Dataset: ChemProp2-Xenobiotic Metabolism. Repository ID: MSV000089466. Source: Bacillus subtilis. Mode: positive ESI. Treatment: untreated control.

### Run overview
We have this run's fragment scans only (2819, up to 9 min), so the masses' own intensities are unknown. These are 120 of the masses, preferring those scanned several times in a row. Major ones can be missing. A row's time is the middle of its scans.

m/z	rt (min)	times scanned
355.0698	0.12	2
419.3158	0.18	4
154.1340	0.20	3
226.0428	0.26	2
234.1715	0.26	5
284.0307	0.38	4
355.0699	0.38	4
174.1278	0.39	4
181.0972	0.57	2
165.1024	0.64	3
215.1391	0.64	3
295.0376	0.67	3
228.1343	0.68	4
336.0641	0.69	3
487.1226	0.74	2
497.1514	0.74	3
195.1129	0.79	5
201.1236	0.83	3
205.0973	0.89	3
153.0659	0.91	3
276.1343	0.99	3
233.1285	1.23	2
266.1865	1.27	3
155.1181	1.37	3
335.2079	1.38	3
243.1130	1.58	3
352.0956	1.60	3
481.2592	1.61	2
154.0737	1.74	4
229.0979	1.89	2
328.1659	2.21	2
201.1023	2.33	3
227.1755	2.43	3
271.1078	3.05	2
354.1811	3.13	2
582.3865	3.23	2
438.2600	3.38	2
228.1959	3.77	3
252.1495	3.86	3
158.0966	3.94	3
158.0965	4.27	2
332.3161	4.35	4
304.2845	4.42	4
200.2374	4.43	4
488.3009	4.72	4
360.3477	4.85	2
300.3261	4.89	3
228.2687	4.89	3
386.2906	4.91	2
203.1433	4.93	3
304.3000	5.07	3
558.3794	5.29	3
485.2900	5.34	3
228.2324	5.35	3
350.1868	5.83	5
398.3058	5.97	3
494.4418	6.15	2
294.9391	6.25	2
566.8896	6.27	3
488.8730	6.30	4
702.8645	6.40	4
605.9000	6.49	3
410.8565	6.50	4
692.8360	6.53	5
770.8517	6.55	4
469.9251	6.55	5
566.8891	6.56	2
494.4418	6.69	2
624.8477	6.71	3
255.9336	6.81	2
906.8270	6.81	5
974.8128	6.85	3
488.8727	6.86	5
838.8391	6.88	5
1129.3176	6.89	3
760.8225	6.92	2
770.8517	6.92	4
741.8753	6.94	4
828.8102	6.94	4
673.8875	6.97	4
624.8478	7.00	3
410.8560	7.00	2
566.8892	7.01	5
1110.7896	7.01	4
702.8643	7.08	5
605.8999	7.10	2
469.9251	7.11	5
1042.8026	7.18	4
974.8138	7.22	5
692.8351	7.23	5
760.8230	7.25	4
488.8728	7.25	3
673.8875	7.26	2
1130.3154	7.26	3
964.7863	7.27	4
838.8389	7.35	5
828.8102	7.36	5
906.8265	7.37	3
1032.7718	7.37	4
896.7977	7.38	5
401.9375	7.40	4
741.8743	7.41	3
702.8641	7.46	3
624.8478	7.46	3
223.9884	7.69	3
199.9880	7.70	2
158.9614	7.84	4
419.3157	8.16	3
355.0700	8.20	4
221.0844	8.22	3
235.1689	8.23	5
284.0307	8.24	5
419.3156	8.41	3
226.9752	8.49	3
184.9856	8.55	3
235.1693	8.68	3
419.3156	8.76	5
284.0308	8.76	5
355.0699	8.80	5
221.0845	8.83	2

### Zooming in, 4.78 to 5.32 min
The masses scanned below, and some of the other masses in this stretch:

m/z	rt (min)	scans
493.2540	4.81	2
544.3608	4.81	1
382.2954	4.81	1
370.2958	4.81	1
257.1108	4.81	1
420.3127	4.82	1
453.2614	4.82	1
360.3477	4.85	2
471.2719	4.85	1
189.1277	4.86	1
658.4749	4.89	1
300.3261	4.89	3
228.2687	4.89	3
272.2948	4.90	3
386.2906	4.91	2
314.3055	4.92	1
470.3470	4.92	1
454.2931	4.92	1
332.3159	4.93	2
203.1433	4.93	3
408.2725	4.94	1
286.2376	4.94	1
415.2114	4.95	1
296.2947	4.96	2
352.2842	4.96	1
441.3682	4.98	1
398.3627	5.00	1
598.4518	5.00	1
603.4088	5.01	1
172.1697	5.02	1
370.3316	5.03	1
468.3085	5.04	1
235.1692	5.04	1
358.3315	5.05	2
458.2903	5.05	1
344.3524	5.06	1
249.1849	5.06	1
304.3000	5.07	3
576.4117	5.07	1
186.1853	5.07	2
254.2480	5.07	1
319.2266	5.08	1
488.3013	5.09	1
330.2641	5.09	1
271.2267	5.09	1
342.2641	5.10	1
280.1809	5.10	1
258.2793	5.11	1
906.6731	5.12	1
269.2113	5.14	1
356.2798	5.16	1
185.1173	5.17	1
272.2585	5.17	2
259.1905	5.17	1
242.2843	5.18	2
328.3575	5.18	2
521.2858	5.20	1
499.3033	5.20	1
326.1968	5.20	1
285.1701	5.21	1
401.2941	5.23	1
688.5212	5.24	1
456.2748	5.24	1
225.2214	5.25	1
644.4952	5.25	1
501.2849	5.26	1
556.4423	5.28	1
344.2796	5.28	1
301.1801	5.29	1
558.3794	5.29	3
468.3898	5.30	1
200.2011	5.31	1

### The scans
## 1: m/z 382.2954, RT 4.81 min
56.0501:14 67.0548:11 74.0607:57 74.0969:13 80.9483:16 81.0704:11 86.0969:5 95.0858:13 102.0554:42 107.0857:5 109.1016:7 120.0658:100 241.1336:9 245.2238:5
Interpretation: Composition C22H40NO4+; not identified further. (p = 1.00).
Peaks:
  56.0501: C3H6N+
  67.0548: C5H7+
  74.0607: C3H8NO+
  74.0969: C4H12N+
  81.0704: C6H9+
  86.0969: C5H12N+
  95.0858: C7H11+
  102.0554: C4H8NO2+
  107.0857: C8H11+
  109.1016: C8H13+
  120.0658: C4H10NO3+

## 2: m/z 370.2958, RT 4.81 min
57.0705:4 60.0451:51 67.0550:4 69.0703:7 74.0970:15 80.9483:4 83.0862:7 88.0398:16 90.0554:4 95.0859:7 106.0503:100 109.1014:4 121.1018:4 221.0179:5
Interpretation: Composition C21H40NO4+; not identified further. (p = 1.00). Likely class: Carboxylic acids and derivatives.
Peaks:
  60.0451: C2H6NO+
  67.0550: C5H7+
  69.0703: C5H9+
  74.0970: C4H12N+
  83.0862: C6H11+
  88.0398: C3H6NO2+
  90.0554: C3H8NO2+
  95.0859: C7H11+
  106.0503: C3H8NO3+
  109.1014: C8H13+

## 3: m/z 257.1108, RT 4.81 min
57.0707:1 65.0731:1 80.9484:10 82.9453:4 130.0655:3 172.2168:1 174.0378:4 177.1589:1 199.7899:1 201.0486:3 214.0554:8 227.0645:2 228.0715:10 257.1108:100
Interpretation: Losses from the precursor: C4H8 to 201.0486. By mass alone: 130.0655 C9H8N+.

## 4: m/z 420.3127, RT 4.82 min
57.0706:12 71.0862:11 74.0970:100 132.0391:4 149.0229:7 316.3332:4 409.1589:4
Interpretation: Composition C25H42NO4+; not identified further. (p = 0.98).
Peaks:
  57.0706: C4H9+
  71.0862: C5H11+
  74.0970: C4H12N+
  149.0229: C8H5O3+

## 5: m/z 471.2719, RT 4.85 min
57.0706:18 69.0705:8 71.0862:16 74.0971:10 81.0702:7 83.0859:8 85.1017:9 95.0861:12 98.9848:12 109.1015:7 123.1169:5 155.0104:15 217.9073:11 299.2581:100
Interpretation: Lipid LPG 15:0 (C21H43O9P, [M+H]+); chains and positions are not fixed. (p = 0.93).
Peaks:
  57.0706: C4H9+
  69.0705: C5H9+
  71.0862: C5H11+
  81.0702: C6H9+
  83.0859: C6H11+
  85.1017: C6H13+
  95.0861: C7H11+
  98.9848: H4O4P+
  109.1015: C8H13+
  123.1169: C9H15+
  155.0104: C3H8O5P+
  299.2581: C18H35O3+

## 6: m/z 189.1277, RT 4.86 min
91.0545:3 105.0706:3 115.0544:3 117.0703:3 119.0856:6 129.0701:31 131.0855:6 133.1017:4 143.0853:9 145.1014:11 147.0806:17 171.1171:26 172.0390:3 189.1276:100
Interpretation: Composition C13H17O+; not identified further. (p = 1.00).
Peaks:
  91.0545: C7H7+
  105.0706: C8H9+
  115.0544: C9H7+
  117.0703: C9H9+
  119.0856: C9H11+
  129.0701: C10H9+
  131.0855: C10H11+
  133.1017: C10H13+
  143.0853: C11H11+
  145.1014: C11H13+
  147.0806: C10H11O+
  171.1171: C13H15+
  189.1276: precursor

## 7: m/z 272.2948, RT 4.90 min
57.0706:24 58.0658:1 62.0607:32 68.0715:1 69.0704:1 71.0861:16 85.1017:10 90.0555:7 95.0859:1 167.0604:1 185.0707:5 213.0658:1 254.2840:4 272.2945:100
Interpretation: Ion C17H38NO+, likely [M+H]+ of C17H37NO; structure open. (p = 0.97).
Peaks:
  57.0706: C4H9+
  58.0658: C3H8N+
  62.0607: C2H8NO+
  71.0861: C5H11+
  85.1017: C6H13+
  254.2840: C17H36N+
  272.2945: precursor
Chance of each structure for C17H37NO [M+H]+:
  CCCCCCCCCCCCCC(C)NCCO (in silico) (0.12)
  2-pentadecoxyethanamine, CCCCCCCCCCCCCCCOCCN (0.10)
  none of these (0.78)

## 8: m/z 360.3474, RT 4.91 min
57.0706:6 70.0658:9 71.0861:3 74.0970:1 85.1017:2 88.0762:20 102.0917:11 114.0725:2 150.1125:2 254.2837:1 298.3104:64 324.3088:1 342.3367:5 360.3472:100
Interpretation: Ion C21H46NO3+, likely [M+H]+ of C21H45NO3; structure open. (p = 0.99). Likely class: Organonitrogen compounds.
Peaks:
  57.0706: C4H9+
  70.0658: C4H8N+
  71.0861: C5H11+
  88.0762: C4H10NO+
  102.0917: C5H12NO+
  298.3104: C19H40NO+
  342.3367: C21H44NO2+
  360.3472: precursor
Chance of each structure for C21H45NO3 [M+H]+:
  CCCCCCCCCCCCCCCN(CCO)CCOCCO (in silico) (0.22)
  none of these (0.78)

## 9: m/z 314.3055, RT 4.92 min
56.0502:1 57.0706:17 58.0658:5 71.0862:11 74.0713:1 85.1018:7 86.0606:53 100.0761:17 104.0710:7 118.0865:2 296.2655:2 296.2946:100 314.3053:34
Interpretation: Ion C19H40NO2+, likely [M+H]+ of C19H39NO2; structure open. (p = 0.85).
Peaks:
  57.0706: C4H9+
  58.0658: C3H8N+
  71.0862: C5H11+
  85.1018: C6H13+
  86.0606: C4H8NO+
  100.0761: C5H10NO+
  104.0710: C4H10NO2+
  296.2946: C19H38NO+
  314.3053: precursor

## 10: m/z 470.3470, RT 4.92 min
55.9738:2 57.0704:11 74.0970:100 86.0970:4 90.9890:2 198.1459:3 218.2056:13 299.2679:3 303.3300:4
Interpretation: Composition C26H48NO6+; not identified further. (p = 0.93).
Peaks:
  57.0704: C4H9+
  74.0970: C4H12N+

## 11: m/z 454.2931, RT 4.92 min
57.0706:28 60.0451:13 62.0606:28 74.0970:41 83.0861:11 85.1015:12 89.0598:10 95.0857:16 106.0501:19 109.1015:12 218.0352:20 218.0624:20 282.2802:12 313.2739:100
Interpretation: Lipid: LPE 16:0 (C21H44NO7P, [M+H]+).
Peaks:
  57.0706: C4H9+
  60.0451: C2H6NO+
  62.0606: C2H8NO+
  74.0970: C4H12N+
  83.0861: C6H11+
  85.1015: C6H13+
  89.0598: C4H9O2+
  95.0857: C7H11+
  106.0501: C3H8NO3+
  109.1015: C8H13+
  218.0352: C8H11O5P+•
  282.2802: C18H36NO+
  313.2739: C19H37O3+

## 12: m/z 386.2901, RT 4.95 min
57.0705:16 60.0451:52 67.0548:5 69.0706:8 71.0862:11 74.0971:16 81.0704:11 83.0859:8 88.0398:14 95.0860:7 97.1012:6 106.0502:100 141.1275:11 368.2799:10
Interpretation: Ion C21H40NO5+, likely [M+H]+ of C21H39NO5; structure open. (p = 0.99). Likely class: Carboxylic acids and derivatives.
Peaks:
  57.0705: C4H9+
  60.0451: C2H6NO+
  67.0548: C5H7+
  69.0706: C5H9+
  71.0862: C5H11+
  74.0971: C4H12N+
  81.0704: C6H9+
  83.0859: C6H11+
  88.0398: C3H6NO2+
  95.0860: C7H11+
  97.1012: C7H13+
  106.0502: C3H8NO3+
  141.1275: C9H17O+
  368.2799: C21H38NO4+

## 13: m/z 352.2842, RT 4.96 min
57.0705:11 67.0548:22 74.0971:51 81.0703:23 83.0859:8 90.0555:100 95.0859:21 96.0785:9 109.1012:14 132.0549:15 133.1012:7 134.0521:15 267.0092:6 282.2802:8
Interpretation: A weak lead: FA 18:2 amide of alanine, C21H37NO3, [M+H]+. (p = 0.62).
Peaks:
  57.0705: C4H9+
  67.0548: C5H7+
  74.0971: C4H12N+
  81.0703: C6H9+
  83.0859: C6H11+
  90.0555: C3H8NO2+
  95.0859: C7H11+
  109.1012: C8H13+
  133.1012: C10H13+
  282.2802: C18H36NO+

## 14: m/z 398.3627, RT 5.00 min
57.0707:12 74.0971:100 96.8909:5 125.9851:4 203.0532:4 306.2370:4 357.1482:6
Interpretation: Best ion formula, uncertain: C24H48NO3+. (p = 0.87).
Peaks:
  57.0707: C4H9+
  74.0971: C4H12N+
Chance of each structure for C24H47NO3 [M+H]+:
  20-(butylamino)-20-oxoicosanoic acid, CCCCNC(=O)CCCCCCCCCCCCCCCCCCC(=O)O (0.20)
  none of these (0.80)

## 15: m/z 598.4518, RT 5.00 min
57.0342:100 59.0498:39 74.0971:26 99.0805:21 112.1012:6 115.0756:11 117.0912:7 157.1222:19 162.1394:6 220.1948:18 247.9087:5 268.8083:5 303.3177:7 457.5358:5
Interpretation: Composition C30H64NO10+; not identified further. (p = 0.95). Likely class: Organooxygen compounds.
Peaks:
  57.0342: C3H5O+
  59.0498: C3H7O+
  99.0805: C6H11O+
  115.0756: C6H11O2+
  117.0912: C6H13O2+
  157.1222: C9H17O2+

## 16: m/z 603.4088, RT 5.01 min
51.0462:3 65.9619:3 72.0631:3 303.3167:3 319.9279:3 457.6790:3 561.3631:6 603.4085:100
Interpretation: Composition C30H60NaO10+; not identified further. This ion alone may not settle the call.

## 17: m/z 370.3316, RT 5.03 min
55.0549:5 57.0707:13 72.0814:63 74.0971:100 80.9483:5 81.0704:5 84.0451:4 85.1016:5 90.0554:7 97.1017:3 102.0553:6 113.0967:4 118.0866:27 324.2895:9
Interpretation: Ion C22H44NO3+, likely [M+H]+ of C22H43NO3; structure open. (p = 0.99). Likely class: Carboxylic acids and derivatives.
Peaks:
  55.0549: C4H7+
  57.0707: C4H9+
  72.0814: C4H10N+
  74.0971: C4H12N+
  81.0704: C6H9+
  84.0451: C4H6NO+
  85.1016: C6H13+
  90.0554: C3H8NO2+
  102.0553: C4H8NO2+
  113.0967: C7H13O+
  118.0866: C5H12NO2+
  324.2895: C20H38NO2+

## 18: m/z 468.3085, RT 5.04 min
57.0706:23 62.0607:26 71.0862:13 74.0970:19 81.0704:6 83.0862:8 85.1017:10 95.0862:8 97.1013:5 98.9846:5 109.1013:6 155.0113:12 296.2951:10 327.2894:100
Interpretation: Level 3: LPE 17:0 | C22H46NO7P | [M+H]+.
Peaks:
  57.0706: C4H9+
  62.0607: C2H8NO+
  71.0862: C5H11+
  74.0970: C4H12N+
  81.0704: C6H9+
  83.0862: C6H11+
  85.1017: C6H13+
  95.0862: C7H11+
  97.1013: C7H13+
  98.9846: H4O4P+
  109.1013: C8H13+
  155.0113: C3H8O5P+
  296.2951: C19H38NO+
  327.2894: C20H39O3+

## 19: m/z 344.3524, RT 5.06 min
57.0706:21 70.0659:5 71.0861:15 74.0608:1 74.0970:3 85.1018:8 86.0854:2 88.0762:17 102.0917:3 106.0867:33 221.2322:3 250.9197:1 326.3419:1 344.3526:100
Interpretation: Composition C21H46NO2+; not identified further. (p = 1.00).
Peaks:
  57.0706: C4H9+
  71.0861: C5H11+
  85.1018: C6H13+
  344.3526: precursor

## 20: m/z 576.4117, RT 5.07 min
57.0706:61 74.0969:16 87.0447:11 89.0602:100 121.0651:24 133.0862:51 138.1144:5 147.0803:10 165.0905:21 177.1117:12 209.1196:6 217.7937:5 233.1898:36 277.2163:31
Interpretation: [M+NH4]+ of C30H54O9; best candidate, uncertain: Anapoe-X-114, CC(C)(C)CC(C)(C)c1ccc(OCCOCCOCCOCCOCCOCCOCCOCCO)cc1. (p = 0.51).
Peaks:
  57.0706: C4H9+
  87.0447: C4H7O2+
  89.0602: C4H9O2+
  121.0651: C8H9O+
  133.0862: C6H13O3+
  147.0803: C10H11O+
  165.0905: C10H13O2+
  177.1117: C8H17O4+
  233.1898: C16H25O+
  277.2163: C18H29O2+
Chance of each structure for C30H54O9 [M+NH4]+:
  Anapoe-X-114, CC(C)(C)CC(C)(C)c1ccc(OCCOCCOCCOCCOCCOCCOCCOCCO)cc1 (0.51)
  CCCCCCCCc1ccc(OCCOCCOCCOCCOCCOCCOCCOCCO)cc1 (0.11)
  none of these (0.38)

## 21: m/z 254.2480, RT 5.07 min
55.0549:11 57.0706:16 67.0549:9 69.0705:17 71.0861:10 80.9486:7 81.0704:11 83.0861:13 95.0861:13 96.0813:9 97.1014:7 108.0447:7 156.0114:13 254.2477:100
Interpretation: Composition C16H32NO+; not identified further. (p = 0.98).
Peaks:
  55.0549: C4H7+
  57.0706: C4H9+
  67.0549: C5H7+
  69.0705: C5H9+
  71.0861: C5H11+
  81.0704: C6H9+
  83.0861: C6H11+
  95.0861: C7H11+
  96.0813: C6H10N+
  97.1014: C7H13+
  254.2477: precursor

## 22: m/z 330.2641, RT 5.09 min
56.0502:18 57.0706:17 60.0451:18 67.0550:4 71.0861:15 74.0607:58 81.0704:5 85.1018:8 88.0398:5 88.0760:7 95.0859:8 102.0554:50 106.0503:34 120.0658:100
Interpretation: Ion C18H36NO4+, likely [M+H]+ of C18H35NO4; structure open. (p = 0.99). Likely class: Carboxylic acids and derivatives.
Peaks:
  56.0502: C3H6N+
  57.0706: C4H9+
  60.0451: C2H6NO+
  71.0861: C5H11+
  74.0607: C3H8NO+
  81.0704: C6H9+
  85.1018: C6H13+
  88.0398: C3H6NO2+
  88.0760: C4H10NO+
  95.0859: C7H11+
  102.0554: C4H8NO2+
  106.0503: C3H8NO3+
  120.0658: C4H10NO3+

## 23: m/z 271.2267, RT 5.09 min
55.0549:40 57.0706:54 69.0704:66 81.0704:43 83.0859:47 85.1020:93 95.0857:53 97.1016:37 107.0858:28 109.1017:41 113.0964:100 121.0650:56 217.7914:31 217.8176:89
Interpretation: Composition C16H31O3+; not identified further. (p = 0.98).
Peaks:
  55.0549: C4H7+
  57.0706: C4H9+
  69.0704: C5H9+
  81.0704: C6H9+
  83.0859: C6H11+
  85.1020: C6H13+
  95.0857: C7H11+
  97.1016: C7H13+
  107.0858: C8H11+
  109.1017: C8H13+
  113.0964: C7H13O+
  121.0650: C8H9O+

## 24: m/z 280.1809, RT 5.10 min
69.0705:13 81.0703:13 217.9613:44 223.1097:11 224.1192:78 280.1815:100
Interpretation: Ion C18H22N3+, likely [M+H]+ of C18H21N3; structure open. (p = 0.90).
Peaks:
  69.0705: C5H9+
  81.0703: C6H9+
  224.1192: C14H14N3+
  280.1815: precursor

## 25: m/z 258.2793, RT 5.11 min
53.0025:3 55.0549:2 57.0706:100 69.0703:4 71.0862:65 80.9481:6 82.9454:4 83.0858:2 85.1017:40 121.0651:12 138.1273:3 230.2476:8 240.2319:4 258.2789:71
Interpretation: Composition C16H36NO+; not identified further. (p = 1.00).
Peaks:
  57.0706: C4H9+
  71.0862: C5H11+
  85.1017: C6H13+
  230.2476: C14H32NO+
  258.2789: precursor

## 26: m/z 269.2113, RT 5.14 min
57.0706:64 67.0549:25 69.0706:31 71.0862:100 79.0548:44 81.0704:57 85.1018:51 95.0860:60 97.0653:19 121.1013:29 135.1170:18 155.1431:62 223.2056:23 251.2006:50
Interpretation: Composition C16H29O3+; not identified further. (p = 0.99).
Peaks:
  57.0706: C4H9+
  67.0549: C5H7+
  69.0706: C5H9+
  71.0862: C5H11+
  79.0548: C6H7+
  81.0704: C6H9+
  85.1018: C6H13+
  95.0860: C7H11+
  97.0653: C6H9O+
  121.1013: C9H13+
  135.1170: C10H15+
  155.1431: C10H19O+
  223.2056: C15H27O+
  251.2006: C16H27O2+

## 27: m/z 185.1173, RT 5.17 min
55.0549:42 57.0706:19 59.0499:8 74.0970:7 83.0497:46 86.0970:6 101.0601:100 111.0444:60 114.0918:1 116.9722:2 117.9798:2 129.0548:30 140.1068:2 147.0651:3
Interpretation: Composition C10H17O3+; not identified further. (p = 1.00). Likely class: Fatty Acyls.
Peaks:
  55.0549: C4H7+
  57.0706: C4H9+
  59.0499: C3H7O+
  83.0497: C5H7O+
  101.0601: C5H9O2+
  111.0444: C6H7O2+
  129.0548: C6H9O3+

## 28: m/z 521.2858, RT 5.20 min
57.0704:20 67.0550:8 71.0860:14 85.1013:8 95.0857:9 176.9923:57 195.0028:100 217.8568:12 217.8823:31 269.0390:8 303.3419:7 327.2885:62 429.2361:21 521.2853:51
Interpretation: A weak lead: LPG 17:0, C23H47O9P, [M+Na]+. This ion alone may not settle the call. (p = 0.62).
Peaks:
  57.0704: C4H9+
  67.0550: C5H7+
  71.0860: C5H11+
  85.1013: C6H13+
  95.0857: C7H11+
  176.9923: C3H7NaO5P+
  195.0028: C3H9NaO6P+
  521.2853: precursor

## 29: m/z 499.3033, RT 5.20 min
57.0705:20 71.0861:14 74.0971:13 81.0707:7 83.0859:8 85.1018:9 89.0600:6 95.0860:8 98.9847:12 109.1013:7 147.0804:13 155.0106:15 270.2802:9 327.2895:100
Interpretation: Appears at about the same time as scan 28, and together they fit one molecule, C23H47O9P, as [M+Na]+ there and [M+H]+ here. A weak lead: LPG 17:0, C23H47O9P, [M+H]+. (p = 0.64).
Peaks:
  57.0705: C4H9+
  71.0861: C5H11+
  81.0707: C6H9+
  83.0859: C6H11+
  85.1018: C6H13+
  89.0600: C4H9O2+
  95.0860: C7H11+
  98.9847: H4O4P+
  109.1013: C8H13+
  147.0804: C10H11O+
  155.0106: C3H8O5P+
  327.2895: C20H39O3+

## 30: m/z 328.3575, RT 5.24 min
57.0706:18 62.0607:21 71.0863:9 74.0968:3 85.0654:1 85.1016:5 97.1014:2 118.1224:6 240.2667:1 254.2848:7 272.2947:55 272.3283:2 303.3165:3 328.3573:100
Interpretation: Ion C21H46NO+, likely [M+H]+ of C21H45NO; structure open. (p = 0.94). Likely class: Organonitrogen compounds.
Peaks:
  57.0706: C4H9+
  62.0607: C2H8NO+
  71.0863: C5H11+
  74.0968: C4H12N+
  85.1016: C6H13+
  118.1224: C6H16NO+
  254.2848: C17H36N+
  272.2947: C17H38NO+
  328.3573: precursor

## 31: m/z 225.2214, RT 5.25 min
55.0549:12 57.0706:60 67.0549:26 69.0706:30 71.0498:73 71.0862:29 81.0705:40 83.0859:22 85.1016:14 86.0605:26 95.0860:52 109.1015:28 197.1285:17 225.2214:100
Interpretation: Composition C15H29O+; not identified further. (p = 0.98).
Peaks:
  55.0549: C4H7+
  57.0706: C4H9+
  67.0549: C5H7+
  69.0706: C5H9+
  71.0498: C4H7O+
  71.0862: C5H11+
  81.0705: C6H9+
  83.0859: C6H11+
  85.1016: C6H13+
  95.0860: C7H11+
  109.1015: C8H13+
  225.2214: precursor

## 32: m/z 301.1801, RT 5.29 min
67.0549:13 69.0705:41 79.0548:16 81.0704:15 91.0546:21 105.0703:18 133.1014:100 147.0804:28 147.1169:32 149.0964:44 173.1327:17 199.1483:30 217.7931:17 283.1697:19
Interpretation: Composition C19H25O3+; not identified further. (p = 1.00).
Peaks:
  67.0549: C5H7+
  69.0705: C5H9+
  79.0548: C6H7+
  81.0704: C6H9+
  91.0546: C7H7+
  105.0703: C8H9+
  133.1014: C10H13+
  147.0804: C10H11O+
  147.1169: C11H15+
  149.0964: C10H13O+
  173.1327: C13H17+
  199.1483: C15H19+
  283.1697: C19H23O2+

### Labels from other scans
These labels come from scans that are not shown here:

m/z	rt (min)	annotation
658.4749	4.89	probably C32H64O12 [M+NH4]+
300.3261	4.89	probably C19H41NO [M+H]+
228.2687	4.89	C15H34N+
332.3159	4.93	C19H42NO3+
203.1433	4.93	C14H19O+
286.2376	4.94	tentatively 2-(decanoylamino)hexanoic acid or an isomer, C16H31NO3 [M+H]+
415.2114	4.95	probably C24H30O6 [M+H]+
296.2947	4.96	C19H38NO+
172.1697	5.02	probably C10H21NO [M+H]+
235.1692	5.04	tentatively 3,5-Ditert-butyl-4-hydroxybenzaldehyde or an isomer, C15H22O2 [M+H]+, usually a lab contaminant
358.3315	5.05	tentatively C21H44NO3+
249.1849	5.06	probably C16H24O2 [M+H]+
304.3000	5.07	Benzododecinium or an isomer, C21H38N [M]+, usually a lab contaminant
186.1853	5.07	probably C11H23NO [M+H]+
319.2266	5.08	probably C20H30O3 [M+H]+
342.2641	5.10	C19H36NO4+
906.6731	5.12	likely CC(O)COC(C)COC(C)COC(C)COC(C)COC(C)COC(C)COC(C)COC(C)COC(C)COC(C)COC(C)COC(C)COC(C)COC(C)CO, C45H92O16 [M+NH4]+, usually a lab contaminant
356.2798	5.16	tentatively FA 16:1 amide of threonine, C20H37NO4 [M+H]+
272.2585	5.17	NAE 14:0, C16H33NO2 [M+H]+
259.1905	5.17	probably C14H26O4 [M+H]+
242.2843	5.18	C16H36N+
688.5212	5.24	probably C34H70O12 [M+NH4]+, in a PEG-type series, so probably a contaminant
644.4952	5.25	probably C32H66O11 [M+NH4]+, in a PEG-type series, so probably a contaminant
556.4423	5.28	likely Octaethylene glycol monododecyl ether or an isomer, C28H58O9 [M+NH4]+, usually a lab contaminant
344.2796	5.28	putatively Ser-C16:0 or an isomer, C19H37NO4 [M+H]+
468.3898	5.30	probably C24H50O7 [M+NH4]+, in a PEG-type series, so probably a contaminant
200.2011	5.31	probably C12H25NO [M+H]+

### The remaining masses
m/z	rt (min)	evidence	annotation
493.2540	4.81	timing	probably [M+Na]+ of the molecule that gives 471.2719 (LPG 15:0)
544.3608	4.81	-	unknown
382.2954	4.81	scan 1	C22H40NO4+
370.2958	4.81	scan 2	C21H40NO4+
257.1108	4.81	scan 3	unknown
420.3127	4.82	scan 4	C25H42NO4+
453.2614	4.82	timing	probably [M+H-H2O]+ of the molecule that gives 471.2719 (LPG 15:0)
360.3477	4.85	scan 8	probably C21H45NO3 [M+H]+
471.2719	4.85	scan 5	LPG 15:0, C21H43O9P [M+H]+
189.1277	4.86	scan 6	C13H17O+
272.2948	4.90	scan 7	probably C17H37NO [M+H]+
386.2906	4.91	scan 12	probably C21H39NO5 [M+H]+
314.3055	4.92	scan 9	probably C19H39NO2 [M+H]+
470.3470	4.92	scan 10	C26H48NO6+
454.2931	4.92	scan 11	LPE 16:0, C21H44NO7P [M+H]+
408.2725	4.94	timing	probably [M+Na]+ of the molecule that gives 386.2906 (C21H39NO5)
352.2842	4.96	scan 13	tentatively FA 18:2 amide of alanine, C21H37NO3 [M+H]+
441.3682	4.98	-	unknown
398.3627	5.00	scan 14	tentatively C24H48NO3+
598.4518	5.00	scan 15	C30H64NO10+
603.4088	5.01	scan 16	probably C30H60NaO10+
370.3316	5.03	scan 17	probably C22H43NO3 [M+H]+
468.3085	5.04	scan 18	LPE 17:0, C22H46NO7P [M+H]+
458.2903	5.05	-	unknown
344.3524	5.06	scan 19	C21H46NO2+
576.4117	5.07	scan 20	tentatively Anapoe-X-114, C30H54O9 [M+NH4]+, usually a lab contaminant
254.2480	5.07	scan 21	C16H32NO+
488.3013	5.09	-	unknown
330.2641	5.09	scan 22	probably C18H35NO4 [M+H]+
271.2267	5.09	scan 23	C16H31O3+
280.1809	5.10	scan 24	probably C18H21N3 [M+H]+
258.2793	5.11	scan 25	C16H36NO+
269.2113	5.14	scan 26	C16H29O3+
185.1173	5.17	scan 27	C10H17O3+
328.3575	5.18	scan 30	probably C21H45NO [M+H]+
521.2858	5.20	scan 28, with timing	probably [M+Na]+ of the molecule that gives 499.3033 (tentatively LPG 17:0)
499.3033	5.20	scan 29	tentatively LPG 17:0, C23H47O9P [M+H]+
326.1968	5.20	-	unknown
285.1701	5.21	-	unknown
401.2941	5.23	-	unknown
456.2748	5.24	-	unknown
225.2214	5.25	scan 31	C15H29O+
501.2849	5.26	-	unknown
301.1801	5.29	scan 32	C19H25O3+
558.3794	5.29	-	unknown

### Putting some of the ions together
- At 4.85 min, 3 masses probably come from one molecule, LPG 15:0 (C21H43O9P): 471.2719 [M+H]+, 493.2540 [M+Na]+ and 453.2614 [M+H-H2O]+.
- At 4.91 min, 2 masses probably come from one molecule, C21H39NO5: 386.2906 [M+H]+ and 408.2725 [M+Na]+.
- At 5.20 min, 2 masses probably come from one molecule, tentatively LPG 17:0 (C23H47O9P): 499.3033 [M+H]+ and 521.2858 [M+Na]+.